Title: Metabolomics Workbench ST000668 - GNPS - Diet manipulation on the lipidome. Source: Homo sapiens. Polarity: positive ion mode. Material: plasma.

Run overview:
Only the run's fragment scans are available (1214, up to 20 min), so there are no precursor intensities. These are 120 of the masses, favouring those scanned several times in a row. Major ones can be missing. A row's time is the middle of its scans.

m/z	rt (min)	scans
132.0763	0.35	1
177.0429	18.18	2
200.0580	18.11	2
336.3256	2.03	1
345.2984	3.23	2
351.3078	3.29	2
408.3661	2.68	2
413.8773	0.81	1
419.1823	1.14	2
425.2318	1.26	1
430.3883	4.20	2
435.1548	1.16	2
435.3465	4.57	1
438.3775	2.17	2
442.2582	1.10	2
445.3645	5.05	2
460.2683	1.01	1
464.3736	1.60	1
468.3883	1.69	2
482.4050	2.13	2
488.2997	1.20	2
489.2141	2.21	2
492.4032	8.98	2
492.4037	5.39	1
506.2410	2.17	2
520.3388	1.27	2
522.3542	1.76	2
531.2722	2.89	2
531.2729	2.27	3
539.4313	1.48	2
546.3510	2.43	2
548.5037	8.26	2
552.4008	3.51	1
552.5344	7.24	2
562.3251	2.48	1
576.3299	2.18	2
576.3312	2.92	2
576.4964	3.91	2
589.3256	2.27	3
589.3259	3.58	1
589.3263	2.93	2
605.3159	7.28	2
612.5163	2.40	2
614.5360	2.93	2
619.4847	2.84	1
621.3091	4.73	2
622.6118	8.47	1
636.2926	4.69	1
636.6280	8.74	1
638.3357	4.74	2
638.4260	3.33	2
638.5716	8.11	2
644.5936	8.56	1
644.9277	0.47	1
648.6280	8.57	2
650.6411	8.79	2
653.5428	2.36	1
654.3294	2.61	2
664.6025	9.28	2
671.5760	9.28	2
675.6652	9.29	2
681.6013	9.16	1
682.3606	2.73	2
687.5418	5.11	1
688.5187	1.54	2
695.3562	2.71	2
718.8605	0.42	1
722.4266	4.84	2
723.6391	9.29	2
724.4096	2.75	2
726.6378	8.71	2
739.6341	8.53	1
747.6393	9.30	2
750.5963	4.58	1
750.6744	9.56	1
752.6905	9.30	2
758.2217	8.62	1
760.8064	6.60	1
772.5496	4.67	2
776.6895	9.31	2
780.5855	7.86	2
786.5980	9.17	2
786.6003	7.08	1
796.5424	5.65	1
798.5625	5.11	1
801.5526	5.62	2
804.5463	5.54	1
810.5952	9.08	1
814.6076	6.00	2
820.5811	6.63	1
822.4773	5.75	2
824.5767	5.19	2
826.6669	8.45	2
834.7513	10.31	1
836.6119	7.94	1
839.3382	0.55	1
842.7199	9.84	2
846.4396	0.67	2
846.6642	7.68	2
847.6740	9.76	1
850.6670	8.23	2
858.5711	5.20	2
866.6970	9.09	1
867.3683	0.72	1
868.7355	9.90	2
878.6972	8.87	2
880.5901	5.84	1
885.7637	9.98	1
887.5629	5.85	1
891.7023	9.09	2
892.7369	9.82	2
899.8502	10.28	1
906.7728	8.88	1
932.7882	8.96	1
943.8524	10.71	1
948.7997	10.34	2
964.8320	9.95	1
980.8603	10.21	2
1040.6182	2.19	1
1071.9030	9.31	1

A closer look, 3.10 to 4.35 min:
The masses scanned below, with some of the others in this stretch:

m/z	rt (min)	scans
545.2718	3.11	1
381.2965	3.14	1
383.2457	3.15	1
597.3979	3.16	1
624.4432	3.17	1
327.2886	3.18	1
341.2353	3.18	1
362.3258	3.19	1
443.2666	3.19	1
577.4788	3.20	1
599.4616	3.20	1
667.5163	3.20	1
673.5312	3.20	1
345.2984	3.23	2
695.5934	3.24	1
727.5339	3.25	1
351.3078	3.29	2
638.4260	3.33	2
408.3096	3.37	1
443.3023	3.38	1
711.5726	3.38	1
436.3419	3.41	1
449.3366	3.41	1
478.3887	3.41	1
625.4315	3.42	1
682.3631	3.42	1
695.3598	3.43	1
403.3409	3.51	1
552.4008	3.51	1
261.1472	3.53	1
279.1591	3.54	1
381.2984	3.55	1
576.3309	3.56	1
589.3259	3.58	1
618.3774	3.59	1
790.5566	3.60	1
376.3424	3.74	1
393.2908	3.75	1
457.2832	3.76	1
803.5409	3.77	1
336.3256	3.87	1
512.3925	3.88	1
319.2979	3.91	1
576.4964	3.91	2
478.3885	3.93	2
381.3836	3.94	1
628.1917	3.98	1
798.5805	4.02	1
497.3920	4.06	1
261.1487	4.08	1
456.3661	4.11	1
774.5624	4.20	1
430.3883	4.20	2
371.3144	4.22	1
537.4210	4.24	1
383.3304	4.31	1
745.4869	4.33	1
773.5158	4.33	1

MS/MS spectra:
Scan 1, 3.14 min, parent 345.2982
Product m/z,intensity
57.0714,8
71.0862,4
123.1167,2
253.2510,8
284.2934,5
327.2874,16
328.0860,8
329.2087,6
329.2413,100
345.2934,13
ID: Ion formula C20H41O4+; adduct and structure open. Some main peaks are unassigned, so the spectrum may be mixed.

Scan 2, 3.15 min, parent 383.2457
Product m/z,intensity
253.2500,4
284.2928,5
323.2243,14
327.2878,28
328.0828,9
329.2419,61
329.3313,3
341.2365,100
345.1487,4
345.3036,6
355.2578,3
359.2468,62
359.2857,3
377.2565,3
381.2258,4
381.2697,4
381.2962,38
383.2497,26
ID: Mass differences fit C2H2O to 341.2365, C2H4O2 to 323.2243. No confident formula. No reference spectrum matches.

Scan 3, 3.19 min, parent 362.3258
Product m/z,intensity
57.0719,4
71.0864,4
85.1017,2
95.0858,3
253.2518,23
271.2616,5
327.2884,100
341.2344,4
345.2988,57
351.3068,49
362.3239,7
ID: Likely the lipid MG 17:0 (C20H40O4, [M+NH4]+).
Peak assignments: m/z 362.3239 C20H44NO4+ precursor | m/z 345.2988 C20H41O4+ | m/z 327.2884 C20H39O3+ | m/z 271.2616 C17H35O2+ | m/z 253.2518 C17H33O+

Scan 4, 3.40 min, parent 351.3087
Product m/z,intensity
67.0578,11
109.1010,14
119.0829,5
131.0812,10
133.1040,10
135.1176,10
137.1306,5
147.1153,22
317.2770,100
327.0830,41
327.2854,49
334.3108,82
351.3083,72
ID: By mass alone: 135.1176 C10H15+, 131.0812 C5H11N2O2+, 109.1010 C8H13+. No confident formula. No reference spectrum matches.

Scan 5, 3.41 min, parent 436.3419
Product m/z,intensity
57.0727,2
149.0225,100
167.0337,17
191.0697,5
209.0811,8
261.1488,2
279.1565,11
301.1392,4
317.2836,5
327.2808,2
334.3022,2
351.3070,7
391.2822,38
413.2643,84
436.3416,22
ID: Best ion formula, uncertain: C26H46NO4+. This scan alone may not settle the call.
Peak assignments: m/z 436.3416 C26H46NO4+ precursor | m/z 391.2822 C24H39O4+ | m/z 317.2836 C22H37O+ | m/z 209.0811 C11H13O4+ | m/z 191.0697 C11H11O3+ | m/z 167.0337 C8H7O4+ | m/z 149.0225 C8H5O3+

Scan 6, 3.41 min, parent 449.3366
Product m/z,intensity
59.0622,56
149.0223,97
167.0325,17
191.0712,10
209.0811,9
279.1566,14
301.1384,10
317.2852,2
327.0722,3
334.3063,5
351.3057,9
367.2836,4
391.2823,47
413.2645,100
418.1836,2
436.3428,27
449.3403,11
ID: Ion formula C26H45N2O4+; adduct and structure open. Another ion of the same compound would help confirm this.

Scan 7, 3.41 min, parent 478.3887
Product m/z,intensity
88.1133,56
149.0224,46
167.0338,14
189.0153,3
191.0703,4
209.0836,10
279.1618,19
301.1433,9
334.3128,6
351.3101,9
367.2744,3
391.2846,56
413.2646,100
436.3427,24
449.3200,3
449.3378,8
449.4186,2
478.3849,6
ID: Best ion formula, uncertain: C29H52NO4+. This scan alone may not settle the call.

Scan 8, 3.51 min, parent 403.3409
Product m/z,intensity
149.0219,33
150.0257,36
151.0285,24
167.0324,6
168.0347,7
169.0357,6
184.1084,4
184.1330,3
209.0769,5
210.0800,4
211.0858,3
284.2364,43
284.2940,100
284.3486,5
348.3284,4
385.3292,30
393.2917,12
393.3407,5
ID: Best ion formula, uncertain: C23H47O5+. This scan alone may not settle the call.

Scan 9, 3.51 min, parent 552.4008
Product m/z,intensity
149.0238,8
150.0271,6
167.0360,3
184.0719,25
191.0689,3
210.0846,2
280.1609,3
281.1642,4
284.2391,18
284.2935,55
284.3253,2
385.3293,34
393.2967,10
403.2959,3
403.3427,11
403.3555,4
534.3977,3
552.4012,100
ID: Best ion formula, uncertain: C28H59NO7P+. Likely class: Glycerophospholipids.
Peak assignments: m/z 552.4012 C28H59NO7P+ precursor | m/z 403.3555 C27H47O2+ | m/z 403.2959 C22H44O4P+ | m/z 385.3293 C23H45O4+ | m/z 284.2935 C18H38NO+ | m/z 284.2391 C20H30N+ | m/z 191.0689 C11H11O3+ | m/z 149.0238 C8H5O3+

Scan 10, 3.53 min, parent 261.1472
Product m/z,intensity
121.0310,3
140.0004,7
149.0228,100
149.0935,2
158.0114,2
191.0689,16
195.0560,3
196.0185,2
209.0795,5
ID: Ion formula C16H21O3+; adduct and structure open. This scan alone may not settle the call.
Ranked candidates for C16H22O4 [M+H-H2O]+: Dibutyl phthalate, CCCCOC(=O)c1ccccc1C(=O)OCCCC, p=0.21 | other, p=0.79
Peak assignments: m/z 191.0689 C11H11O3+ | m/z 149.0228 C8H5O3+

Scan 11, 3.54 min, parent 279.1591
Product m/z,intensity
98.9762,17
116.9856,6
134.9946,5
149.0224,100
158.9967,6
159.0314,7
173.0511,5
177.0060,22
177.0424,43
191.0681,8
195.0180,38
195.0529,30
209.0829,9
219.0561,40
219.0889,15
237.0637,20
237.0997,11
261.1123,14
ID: Ion C16H23O4+, likely [M+H]+ of C16H22O4; structure open. Some main peaks are unassigned, so the spectrum may be mixed.

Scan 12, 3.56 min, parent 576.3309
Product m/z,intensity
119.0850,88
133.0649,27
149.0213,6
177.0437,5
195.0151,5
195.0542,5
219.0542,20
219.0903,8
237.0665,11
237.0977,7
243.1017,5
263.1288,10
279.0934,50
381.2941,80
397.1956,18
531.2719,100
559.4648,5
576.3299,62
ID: Mass differences fit C2H7N to 531.2719. By mass alone: 119.0850 C9H11+. No confident formula. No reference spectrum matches.

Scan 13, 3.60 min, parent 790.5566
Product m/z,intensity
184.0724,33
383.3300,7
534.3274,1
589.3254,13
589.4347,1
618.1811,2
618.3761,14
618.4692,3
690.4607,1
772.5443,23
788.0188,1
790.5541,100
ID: Best ion formula, uncertain: C42H81NO10P+. Likely class: Glycerophospholipids.
Peak assignments: m/z 790.5541 C42H81NO10P+ precursor | m/z 772.5443 C42H79NO9P+ | m/z 618.3761 C31H57NO9P+ | m/z 383.3300 C27H43O+ | m/z 184.0724 C5H15NO4P+

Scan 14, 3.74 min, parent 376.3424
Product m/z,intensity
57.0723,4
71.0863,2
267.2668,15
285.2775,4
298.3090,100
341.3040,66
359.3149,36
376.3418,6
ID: Ion formula C21H46NO4+; adduct and structure open. Likely class: Glycerolipids.
Peak assignments: m/z 376.3418 C21H46NO4+ precursor | m/z 359.3149 C21H43O4+ | m/z 341.3040 C21H41O3+ | m/z 298.3090 C19H40NO+ | m/z 267.2668 C18H35O+

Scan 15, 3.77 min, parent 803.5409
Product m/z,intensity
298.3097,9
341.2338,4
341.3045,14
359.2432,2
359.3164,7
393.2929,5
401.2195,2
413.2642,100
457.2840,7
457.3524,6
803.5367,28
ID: Best ion formula, uncertain: C48H76NaO8+.
Peak assignments: m/z 803.5367 C48H76NaO8+ precursor | m/z 413.2642 C24H38NaO4+ | m/z 359.3164 C21H43O4+ | m/z 341.3045 C21H41O3+ | m/z 341.2338 C19H33O5+

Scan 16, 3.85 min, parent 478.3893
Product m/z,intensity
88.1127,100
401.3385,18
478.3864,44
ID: Best ion formula, uncertain: C29H52NO4+. Likely class: Steroids and steroid derivatives.
Peak assignments: m/z 478.3864 C29H52NO4+ precursor | m/z 401.3385 C27H45O2+ | m/z 88.1127 C5H14N+

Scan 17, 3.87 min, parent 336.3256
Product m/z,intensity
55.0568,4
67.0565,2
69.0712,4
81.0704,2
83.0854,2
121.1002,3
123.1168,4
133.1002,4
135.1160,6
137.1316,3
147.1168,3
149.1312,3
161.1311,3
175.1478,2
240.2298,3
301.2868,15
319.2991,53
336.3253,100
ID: Ion formula C22H42NO+; adduct and structure open.
Peak assignments: m/z 336.3253 C22H42NO+ precursor | m/z 319.2991 C22H39O+ | m/z 301.2868 C22H37+ | m/z 175.1478 C13H19+ | m/z 147.1168 C11H15+ | m/z 137.1316 C10H17+ | m/z 135.1160 C10H15+ | m/z 133.1002 C10H13+ | m/z 123.1168 C9H15+ | m/z 121.1002 C9H13+ | m/z 83.0854 C6H11+ | m/z 81.0704 C6H9+

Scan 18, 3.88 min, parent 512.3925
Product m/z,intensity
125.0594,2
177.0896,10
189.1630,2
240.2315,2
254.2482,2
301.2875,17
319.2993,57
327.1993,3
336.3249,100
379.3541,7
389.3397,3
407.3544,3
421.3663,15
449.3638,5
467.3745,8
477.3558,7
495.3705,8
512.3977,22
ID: Best ion formula, uncertain: C29H54NO6+. This scan alone may not settle the call.
Peak assignments: m/z 512.3977 C29H54NO6+ precursor | m/z 495.3705 C29H51O6+ | m/z 477.3558 C29H49O5+ | m/z 467.3745 C28H51O5+ | m/z 449.3638 C28H49O4+ | m/z 421.3663 C27H49O3+ | m/z 336.3249 C22H42NO+ | m/z 319.2993 C22H39O+ | m/z 301.2875 C22H37+

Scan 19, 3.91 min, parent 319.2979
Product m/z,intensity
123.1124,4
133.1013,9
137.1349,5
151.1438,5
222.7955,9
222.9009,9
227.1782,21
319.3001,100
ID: Best ion formula, uncertain: C22H39O+. This scan alone may not settle the call.

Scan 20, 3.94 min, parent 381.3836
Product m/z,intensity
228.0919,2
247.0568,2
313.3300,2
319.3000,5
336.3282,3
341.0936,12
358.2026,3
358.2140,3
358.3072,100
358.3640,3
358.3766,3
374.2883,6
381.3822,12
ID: Ion formula C24H49N2O+; adduct and structure open. This scan alone may not settle the call. Some main peaks are unassigned, so the spectrum may be mixed.

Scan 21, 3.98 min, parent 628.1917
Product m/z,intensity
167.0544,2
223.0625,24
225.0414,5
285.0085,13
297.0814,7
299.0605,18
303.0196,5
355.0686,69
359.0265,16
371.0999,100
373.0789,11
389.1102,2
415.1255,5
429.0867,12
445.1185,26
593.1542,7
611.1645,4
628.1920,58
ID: Likely siloxane background ion.

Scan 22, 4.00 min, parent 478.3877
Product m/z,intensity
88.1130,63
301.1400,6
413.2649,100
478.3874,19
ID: Best ion formula, uncertain: C29H52NO4+. This scan alone may not settle the call. Some main peaks are unassigned, so the spectrum may be mixed.

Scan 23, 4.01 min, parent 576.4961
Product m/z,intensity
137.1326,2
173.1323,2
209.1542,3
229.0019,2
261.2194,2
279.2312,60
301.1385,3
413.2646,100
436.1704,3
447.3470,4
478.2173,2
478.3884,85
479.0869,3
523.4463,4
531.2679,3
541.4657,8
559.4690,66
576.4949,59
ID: Ion formula C36H66NO4+; adduct and structure open.
Peak assignments: m/z 576.4949 C36H66NO4+ precursor | m/z 559.4690 C36H63O4+ | m/z 478.3884 C29H52NO4+ | m/z 447.3470 C28H47O4+ | m/z 279.2312 C18H31O2+

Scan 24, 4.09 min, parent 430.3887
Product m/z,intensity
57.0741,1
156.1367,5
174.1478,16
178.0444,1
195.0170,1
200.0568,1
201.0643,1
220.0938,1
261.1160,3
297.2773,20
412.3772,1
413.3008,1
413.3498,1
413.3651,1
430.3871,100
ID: Ion C25H52NO4+, likely [M+H]+ of C25H51NO4; structure open. Likely class: Fatty Acyls.
Ranked candidates for C25H51NO4 [M+H]+: CCCCCCCCCCCCCCCC(=O)OC(C)CN(CC(C)O)CC(C)O (in silico), p=0.17 | other, p=0.83
Peak assignments: m/z 430.3871 C25H52NO4+ precursor | m/z 412.3772 C25H50NO3+ | m/z 297.2773 C19H37O2+ | m/z 174.1478 C9H20NO2+

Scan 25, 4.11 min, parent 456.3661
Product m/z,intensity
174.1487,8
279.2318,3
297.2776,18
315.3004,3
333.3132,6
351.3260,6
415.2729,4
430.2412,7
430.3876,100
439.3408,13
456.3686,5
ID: Best ion formula, uncertain: C26H50NO5+. This scan alone may not settle the call. Some main peaks are unassigned, so the spectrum may be mixed.

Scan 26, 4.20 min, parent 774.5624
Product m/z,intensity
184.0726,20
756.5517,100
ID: A weak lead: PC 34:2;O, C42H80NO9P, [M+H]+. This scan alone may not settle the call.
Peak assignments: m/z 756.5517 C42H79NO8P+ | m/z 184.0726 C5H15NO4P+

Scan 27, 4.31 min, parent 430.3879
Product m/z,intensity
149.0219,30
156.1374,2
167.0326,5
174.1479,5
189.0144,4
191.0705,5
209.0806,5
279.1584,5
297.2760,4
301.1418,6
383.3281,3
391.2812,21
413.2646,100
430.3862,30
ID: Ion formula C25H52NO4+; adduct and structure open. This scan alone may not settle the call. Some main peaks are unassigned, so the spectrum may be mixed.

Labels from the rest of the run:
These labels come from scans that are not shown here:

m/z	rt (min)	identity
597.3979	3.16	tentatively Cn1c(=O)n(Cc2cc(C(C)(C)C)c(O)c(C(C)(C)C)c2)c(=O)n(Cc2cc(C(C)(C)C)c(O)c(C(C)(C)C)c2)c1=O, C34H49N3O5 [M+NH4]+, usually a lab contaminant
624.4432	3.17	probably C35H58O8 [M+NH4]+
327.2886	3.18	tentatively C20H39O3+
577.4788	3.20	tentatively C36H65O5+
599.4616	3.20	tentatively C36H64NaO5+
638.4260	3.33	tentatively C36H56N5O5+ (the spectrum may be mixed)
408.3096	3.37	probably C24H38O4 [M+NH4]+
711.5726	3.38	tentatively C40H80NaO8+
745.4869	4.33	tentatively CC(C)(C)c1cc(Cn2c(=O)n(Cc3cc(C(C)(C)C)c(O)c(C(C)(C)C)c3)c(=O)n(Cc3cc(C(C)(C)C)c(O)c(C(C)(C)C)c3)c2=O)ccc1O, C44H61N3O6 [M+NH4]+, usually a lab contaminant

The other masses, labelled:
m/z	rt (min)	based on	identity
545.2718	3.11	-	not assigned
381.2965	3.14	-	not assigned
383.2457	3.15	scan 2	not assigned
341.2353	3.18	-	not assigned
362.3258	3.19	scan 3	likely MG 17:0, C20H40O4 [M+NH4]+
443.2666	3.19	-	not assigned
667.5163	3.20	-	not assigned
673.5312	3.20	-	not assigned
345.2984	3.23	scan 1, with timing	probably [M+H]+ of the molecule that gives 362.3258 (likely MG 17:0)
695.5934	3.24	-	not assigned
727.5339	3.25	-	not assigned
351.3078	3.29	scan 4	not assigned
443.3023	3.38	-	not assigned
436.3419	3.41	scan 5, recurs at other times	tentatively C26H46NO4+ (perhaps background, or a peak's tail)
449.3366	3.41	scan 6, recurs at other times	probably C26H45N2O4+ (perhaps background, or a peak's tail)
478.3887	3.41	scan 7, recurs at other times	tentatively C29H52NO4+ (perhaps background, or a peak's tail)
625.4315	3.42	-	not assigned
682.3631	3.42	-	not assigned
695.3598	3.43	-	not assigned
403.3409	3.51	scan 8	tentatively C23H47O5+
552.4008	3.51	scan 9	tentatively C28H59NO7P+
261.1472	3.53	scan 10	probably C16H21O3+
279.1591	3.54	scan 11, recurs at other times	probably C16H22O4 [M+H]+ (the spectrum may be mixed) (perhaps background, or a peak's tail)
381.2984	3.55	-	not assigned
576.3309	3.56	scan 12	not assigned
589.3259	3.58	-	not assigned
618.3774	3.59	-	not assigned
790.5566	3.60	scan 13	tentatively C42H81NO10P+
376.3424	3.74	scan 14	C21H46NO4+
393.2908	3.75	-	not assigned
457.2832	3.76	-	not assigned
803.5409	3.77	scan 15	tentatively C48H76NaO8+
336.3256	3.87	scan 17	C22H42NO+
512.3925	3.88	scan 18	tentatively C29H54NO6+
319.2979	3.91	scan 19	tentatively C22H39O+
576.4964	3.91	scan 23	C36H66NO4+
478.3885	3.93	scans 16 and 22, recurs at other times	tentatively C29H52NO4+ (perhaps background, or a peak's tail)
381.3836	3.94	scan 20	probably C24H49N2O+ (the spectrum may be mixed)
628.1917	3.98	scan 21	probably a siloxane background ion
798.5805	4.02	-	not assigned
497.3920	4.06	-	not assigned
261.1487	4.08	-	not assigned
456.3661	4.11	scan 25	tentatively C26H50NO5+ (the spectrum may be mixed)
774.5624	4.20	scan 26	tentatively PC 34:2;O, C42H80NO9P [M+H]+
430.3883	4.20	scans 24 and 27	probably C25H51NO4 [M+H]+
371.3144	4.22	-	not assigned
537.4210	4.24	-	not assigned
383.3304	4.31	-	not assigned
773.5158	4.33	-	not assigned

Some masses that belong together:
- At 3.19 min, 2 masses probably come from one molecule, likely MG 17:0 (C20H40O4): 362.3258 [M+NH4]+ and 345.2984 [M+H]+.